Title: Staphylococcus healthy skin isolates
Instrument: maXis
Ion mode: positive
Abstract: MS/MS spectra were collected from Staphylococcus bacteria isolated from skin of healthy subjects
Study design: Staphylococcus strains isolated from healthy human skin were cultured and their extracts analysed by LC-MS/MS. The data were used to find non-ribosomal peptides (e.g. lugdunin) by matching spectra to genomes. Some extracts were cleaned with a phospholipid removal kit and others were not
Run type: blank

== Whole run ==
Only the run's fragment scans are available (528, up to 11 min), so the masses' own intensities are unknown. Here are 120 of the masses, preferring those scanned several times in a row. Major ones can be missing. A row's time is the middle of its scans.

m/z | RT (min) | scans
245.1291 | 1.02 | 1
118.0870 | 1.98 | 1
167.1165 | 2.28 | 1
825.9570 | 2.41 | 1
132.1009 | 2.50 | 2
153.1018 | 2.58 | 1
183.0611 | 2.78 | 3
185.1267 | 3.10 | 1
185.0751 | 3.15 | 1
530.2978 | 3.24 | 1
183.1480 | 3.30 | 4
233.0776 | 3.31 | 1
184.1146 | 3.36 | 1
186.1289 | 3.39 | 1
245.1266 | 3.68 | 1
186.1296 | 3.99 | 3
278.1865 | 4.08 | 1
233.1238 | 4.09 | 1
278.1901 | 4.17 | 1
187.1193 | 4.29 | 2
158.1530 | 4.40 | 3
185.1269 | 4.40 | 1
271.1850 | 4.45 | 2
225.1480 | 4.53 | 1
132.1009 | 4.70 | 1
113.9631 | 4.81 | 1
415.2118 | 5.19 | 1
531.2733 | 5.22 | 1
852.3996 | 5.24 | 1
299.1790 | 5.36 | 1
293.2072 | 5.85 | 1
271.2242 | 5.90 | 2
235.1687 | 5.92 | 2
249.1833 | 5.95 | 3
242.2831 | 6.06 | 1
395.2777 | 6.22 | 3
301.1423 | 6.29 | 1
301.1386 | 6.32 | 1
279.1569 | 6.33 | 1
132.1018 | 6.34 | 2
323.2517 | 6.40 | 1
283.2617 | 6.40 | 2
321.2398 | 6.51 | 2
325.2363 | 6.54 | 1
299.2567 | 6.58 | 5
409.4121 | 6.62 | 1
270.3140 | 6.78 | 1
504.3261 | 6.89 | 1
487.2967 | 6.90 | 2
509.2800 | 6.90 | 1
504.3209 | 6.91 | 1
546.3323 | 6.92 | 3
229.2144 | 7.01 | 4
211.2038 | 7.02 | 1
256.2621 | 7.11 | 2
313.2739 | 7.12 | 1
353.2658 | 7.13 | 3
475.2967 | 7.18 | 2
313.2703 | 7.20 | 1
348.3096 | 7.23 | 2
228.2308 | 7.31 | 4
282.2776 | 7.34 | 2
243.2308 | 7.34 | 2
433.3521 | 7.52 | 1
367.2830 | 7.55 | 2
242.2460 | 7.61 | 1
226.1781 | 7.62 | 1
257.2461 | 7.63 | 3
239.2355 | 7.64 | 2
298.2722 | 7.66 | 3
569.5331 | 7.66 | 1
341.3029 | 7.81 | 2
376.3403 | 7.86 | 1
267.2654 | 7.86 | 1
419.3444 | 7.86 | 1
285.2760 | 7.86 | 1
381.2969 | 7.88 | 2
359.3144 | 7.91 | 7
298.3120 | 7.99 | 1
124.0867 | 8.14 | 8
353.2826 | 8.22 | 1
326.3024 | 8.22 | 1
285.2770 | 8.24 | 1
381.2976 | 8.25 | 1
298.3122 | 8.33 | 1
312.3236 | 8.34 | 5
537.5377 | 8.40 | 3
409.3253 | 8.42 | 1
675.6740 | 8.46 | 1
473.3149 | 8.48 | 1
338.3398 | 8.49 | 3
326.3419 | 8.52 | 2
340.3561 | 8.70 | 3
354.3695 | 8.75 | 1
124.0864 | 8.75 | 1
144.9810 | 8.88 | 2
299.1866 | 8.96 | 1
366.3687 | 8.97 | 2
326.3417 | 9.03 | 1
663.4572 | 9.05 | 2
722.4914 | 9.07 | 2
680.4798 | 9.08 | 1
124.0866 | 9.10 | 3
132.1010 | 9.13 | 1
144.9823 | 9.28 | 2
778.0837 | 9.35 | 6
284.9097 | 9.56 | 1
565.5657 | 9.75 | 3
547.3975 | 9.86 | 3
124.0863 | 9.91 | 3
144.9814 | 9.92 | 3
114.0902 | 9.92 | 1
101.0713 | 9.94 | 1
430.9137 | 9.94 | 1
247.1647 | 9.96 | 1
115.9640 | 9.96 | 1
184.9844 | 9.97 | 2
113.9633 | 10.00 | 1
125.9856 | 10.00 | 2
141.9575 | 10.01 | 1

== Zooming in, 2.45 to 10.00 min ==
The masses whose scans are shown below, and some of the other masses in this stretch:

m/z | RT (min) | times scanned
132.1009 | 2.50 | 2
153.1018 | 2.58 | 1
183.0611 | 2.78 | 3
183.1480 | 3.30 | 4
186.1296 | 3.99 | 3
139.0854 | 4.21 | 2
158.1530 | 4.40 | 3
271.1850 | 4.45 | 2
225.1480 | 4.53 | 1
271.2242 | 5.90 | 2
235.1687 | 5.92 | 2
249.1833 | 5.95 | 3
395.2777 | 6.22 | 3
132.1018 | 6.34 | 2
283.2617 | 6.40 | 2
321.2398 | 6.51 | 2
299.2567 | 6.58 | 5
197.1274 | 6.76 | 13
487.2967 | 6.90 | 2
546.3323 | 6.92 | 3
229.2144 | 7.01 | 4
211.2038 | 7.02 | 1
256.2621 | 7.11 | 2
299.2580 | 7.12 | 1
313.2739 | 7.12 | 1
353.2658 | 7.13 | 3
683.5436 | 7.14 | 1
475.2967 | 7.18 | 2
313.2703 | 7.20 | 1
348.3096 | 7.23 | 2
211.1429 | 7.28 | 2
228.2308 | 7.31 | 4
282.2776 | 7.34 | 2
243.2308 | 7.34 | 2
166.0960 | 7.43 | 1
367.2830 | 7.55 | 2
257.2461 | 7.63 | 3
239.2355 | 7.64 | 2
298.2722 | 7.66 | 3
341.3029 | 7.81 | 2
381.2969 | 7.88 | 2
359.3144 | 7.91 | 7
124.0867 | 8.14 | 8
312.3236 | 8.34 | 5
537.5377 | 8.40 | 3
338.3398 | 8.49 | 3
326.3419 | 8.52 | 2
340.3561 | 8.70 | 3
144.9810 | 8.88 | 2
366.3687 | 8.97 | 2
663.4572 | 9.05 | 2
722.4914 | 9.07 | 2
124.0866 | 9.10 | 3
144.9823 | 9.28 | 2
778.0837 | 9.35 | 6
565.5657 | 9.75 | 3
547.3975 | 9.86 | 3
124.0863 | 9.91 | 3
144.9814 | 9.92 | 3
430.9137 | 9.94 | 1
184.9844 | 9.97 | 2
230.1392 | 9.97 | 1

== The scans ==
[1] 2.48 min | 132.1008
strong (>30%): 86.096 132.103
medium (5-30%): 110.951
Ion C6H14NO2+, likely [M+H]+ of C6H13NO2; structure open. (p = 0.81). Likely class: Carboxylic acids and derivatives. A better scan would help confirm this.
Annotated peaks: 86.096 C5H12N+ loss of CH2O2; 132.103 C6H14NO2+ precursor
Structure candidates for C6H13NO2 [M+H]+, most likely first: Isoleucine, CCC(C)C(N)C(=O)O, p=25%; Leucine, CC(C)CC(N)C(=O)O, p=4%; not listed, p=71%

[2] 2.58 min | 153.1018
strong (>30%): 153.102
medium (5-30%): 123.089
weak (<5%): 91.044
Ion formula probably C8H13N2O+. A better scan would help confirm this.

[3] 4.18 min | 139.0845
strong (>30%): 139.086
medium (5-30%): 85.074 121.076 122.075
Ion C7H11N2O+, likely [M+H]+ of C7H10N2O; structure open. A better scan would help confirm this. (p = 0.72).
Annotated peaks: 85.074 C4H9N2+ loss of C3H2O; 121.076 C7H9N2+ loss of H2O; 139.086 C7H11N2O+ precursor

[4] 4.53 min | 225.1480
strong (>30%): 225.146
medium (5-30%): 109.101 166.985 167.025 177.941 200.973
Ion formula probably C13H21O3+.

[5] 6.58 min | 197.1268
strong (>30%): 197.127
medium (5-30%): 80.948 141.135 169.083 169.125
Ion formula probably C10H17N2O2+. A better scan would help confirm this.

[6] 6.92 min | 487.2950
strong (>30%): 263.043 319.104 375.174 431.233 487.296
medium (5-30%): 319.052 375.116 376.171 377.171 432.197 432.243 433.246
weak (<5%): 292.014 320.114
[M+H]+ of C29H43O4P; best candidate, uncertain: CC(C)(C)c1cc2c(c(C(C)(C)C)c1)OP(=O)(O)Oc1c(cc(C(C)(C)C)cc1C(C)(C)C)C2. (p = 0.55). Likely class: Organic phosphoric acids and derivatives.
Annotated peaks: 263.043 C13H12O4P+; 375.174 C21H28O4P+; 431.233 C25H36O4P+ loss of C4H8; 487.296 C29H44O4P+ precursor
Structure candidates for C29H43O4P [M+H]+, most likely first: CC(C)(C)c1cc2c(c(C(C)(C)C)c1)OP(=O)(O)Oc1c(cc(C(C)(C)C)cc1C(C)(C)C)C2, p=55%; COP1(=O)Oc2c(cc(C(C)(C)C)cc2C(C)(C)C)-c2cc(C(C)(C)C)cc(C(C)(C)C)c2O1, p=3%; CC(C)(C)c1cc(C(C)(C)C)c2cc1Cc1cc(c(C(C)(C)C)cc1C(C)(C)C)OP(=O)(O)O2, p=3%; not listed, p=39%

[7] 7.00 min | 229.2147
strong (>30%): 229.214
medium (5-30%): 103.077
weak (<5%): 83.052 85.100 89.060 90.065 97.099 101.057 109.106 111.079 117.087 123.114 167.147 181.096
Ion formula C14H29O2+; adduct and structure open.

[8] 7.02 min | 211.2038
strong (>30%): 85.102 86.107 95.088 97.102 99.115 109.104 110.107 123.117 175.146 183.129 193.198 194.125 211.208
Ion formula probably C14H27O+.

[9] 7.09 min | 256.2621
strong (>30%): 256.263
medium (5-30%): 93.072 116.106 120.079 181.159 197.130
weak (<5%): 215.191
Ion formula probably C16H34NO+. A better scan would help confirm this.

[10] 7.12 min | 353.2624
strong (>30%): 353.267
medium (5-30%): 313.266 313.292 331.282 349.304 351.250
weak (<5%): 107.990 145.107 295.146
Ion formula probably C19H38NaO4+. This ion alone may not settle the call.

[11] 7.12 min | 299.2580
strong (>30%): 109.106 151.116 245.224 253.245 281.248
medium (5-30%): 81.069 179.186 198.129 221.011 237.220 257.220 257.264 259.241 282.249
Ion formula probably C18H35O3+. Some main peaks are unassigned, so the spectrum may be mixed.

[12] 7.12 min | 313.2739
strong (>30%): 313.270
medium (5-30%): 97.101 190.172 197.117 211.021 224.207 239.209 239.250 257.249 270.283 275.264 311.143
Ion formula probably C19H37O3+. A better scan would help confirm this.

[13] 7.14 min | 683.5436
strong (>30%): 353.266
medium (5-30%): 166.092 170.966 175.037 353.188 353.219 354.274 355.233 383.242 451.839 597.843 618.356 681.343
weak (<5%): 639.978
Ion formula probably C38H76NaO8+. A better scan would help confirm this. (p = 0.81).
Annotated peaks: 353.219 C16H33O8+; 355.233 C16H35O8+; 383.242 C19H36NaO6+

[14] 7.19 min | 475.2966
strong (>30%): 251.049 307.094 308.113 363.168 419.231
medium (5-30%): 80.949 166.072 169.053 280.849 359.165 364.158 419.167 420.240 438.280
Ion formula C28H44O4P+; adduct and structure open. A better scan would help confirm this.

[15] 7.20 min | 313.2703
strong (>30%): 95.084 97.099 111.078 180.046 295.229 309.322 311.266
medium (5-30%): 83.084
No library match. No confident formula. By mass alone: 97.099 C7H13+, 83.084 C6H11+.

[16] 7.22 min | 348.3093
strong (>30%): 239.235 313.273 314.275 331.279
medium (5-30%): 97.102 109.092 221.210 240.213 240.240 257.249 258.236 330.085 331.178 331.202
A weak lead: MG 16:0, C19H38O4, [M+NH4]+. A better scan would help confirm this. (p = 0.60).
Annotated peaks: 97.102 C7H13+; 239.235 C16H31O+; 257.249 C16H33O2+ loss of C3H9NO2; 313.273 C19H37O3+ loss of H2O + NH3

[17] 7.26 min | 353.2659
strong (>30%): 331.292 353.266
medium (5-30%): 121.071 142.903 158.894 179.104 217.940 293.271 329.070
Ion formula probably C19H38NaO4+. This ion alone may not settle the call.

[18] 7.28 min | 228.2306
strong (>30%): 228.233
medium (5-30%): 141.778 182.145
Ion formula probably C14H30NO+. A better scan would help confirm this.

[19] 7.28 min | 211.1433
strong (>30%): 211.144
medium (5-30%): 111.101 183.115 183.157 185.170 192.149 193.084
Ion formula C11H19N2O2+; adduct and structure open. A better scan would help confirm this.

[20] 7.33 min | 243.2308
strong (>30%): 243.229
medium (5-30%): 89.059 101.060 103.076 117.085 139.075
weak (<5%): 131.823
Ion formula probably C15H31O2+. (p = 0.65).
Annotated peaks: 101.060 C5H9O2+; 103.076 C5H11O2+; 243.229 C15H31O2+ precursor
Structure candidates for C15H30O2 [M+H]+, most likely first: Ethyl tridecanoate, CCCCCCCCCCCCC(=O)OCC, p=6%; undecyl butyrate, CCCCCCCCCCCOC(=O)CCC, p=6%; decyl 2-methylbutanoate, CCCCCCCCCCOC(=O)C(C)CC, p=4%; CCCC(=O)OCCCCCCCCC(C)C (in silico), p=4%; Pentadecanoic acid, CCCCCCCCCCCCCCC(=O)O, p=3%; not listed, p=77%

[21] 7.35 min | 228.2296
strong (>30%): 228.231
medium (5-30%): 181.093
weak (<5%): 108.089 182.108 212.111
Ion formula C14H30NO+; adduct and structure open. A better scan would help confirm this.

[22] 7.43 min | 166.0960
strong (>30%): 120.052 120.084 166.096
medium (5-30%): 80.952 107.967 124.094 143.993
Ion formula probably C8H12N3O+. A better scan would help confirm this. Some main peaks are unassigned, so the spectrum may be mixed.

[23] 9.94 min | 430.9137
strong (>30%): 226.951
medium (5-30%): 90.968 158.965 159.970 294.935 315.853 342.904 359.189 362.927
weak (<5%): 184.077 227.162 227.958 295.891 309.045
Reads as salt cluster ion. (p = 0.80)

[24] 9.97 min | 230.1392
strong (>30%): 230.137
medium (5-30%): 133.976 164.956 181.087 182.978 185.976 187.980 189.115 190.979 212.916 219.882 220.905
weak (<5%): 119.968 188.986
Ion formula probably C12H16N5+. This ion alone may not settle the call.

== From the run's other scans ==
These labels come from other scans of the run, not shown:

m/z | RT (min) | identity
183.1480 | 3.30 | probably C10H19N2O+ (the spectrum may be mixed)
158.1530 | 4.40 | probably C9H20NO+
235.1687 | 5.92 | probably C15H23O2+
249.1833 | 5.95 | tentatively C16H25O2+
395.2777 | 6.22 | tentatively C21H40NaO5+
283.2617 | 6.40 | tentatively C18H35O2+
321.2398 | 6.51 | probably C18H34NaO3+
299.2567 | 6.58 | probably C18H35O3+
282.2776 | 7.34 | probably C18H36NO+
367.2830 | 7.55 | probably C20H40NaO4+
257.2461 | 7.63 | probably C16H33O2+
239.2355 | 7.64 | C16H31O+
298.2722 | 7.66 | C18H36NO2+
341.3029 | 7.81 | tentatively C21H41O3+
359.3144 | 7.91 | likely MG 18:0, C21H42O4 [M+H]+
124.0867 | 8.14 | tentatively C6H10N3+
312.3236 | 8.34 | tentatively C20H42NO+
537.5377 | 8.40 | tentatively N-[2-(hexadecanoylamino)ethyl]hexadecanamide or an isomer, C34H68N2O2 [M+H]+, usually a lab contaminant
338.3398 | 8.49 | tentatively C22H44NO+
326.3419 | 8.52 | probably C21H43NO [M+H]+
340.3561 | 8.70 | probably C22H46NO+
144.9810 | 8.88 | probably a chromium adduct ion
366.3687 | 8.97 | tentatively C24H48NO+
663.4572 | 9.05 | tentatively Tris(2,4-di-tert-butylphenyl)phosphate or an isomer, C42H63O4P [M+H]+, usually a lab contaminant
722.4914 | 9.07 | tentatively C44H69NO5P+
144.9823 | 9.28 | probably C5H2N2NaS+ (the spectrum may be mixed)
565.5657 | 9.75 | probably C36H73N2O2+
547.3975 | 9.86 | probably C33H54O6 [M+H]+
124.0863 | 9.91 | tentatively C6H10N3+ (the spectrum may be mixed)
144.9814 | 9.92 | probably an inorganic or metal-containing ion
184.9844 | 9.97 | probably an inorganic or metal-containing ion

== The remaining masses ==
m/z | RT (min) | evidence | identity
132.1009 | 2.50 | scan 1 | probably C6H13NO2 [M+H]+
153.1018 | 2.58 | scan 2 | tentatively C8H13N2O+
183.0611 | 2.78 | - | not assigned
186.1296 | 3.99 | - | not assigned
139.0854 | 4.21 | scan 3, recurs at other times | probably C7H10N2O [M+H]+ (perhaps background, or a peak's tail)
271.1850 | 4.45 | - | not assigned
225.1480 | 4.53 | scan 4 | tentatively C13H21O3+
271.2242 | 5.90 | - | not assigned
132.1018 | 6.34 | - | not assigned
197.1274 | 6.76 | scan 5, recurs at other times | tentatively C10H17N2O2+ (perhaps background, or a peak's tail)
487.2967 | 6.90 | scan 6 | tentatively CC(C)(C)c1cc2c(c(C(C)(C)C)c1)OP(=O)(O)Oc1c(cc(C(C)(C)C)cc1C(C)(C)C)C2, C29H43O4P [M+H]+, usually a lab contaminant
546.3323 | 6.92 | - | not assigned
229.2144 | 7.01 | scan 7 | probably C14H29O2+
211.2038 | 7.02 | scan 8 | tentatively C14H27O+
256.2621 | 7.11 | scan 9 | tentatively C16H34NO+
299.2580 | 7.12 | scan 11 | tentatively C18H35O3+ (the spectrum may be mixed)
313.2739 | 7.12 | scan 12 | tentatively C19H37O3+
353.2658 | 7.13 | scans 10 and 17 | tentatively C19H38NaO4+
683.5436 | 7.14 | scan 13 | tentatively C38H76NaO8+
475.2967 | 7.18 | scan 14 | probably C28H44O4P+
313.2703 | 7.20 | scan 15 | not assigned
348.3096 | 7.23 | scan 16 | tentatively MG 16:0, C19H38O4 [M+NH4]+
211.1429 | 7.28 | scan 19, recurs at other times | probably C11H19N2O2+ (perhaps background, or a peak's tail)
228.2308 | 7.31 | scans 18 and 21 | tentatively C14H30NO+
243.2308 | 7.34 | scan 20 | tentatively C15H31O2+
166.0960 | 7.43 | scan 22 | tentatively C8H12N3O+ (the spectrum may be mixed)
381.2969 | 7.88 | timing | probably [M+Na]+ of the molecule that gives 359.3144 (likely MG 18:0)
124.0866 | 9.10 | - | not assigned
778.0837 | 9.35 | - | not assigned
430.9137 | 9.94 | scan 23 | probably a salt cluster ion
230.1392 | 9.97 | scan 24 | tentatively C12H16N5+

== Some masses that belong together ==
- At 7.91 min, 2 masses probably come from one molecule, likely MG 18:0 (C21H42O4): 359.3144 [M+H]+ and 381.2969 [M+Na]+.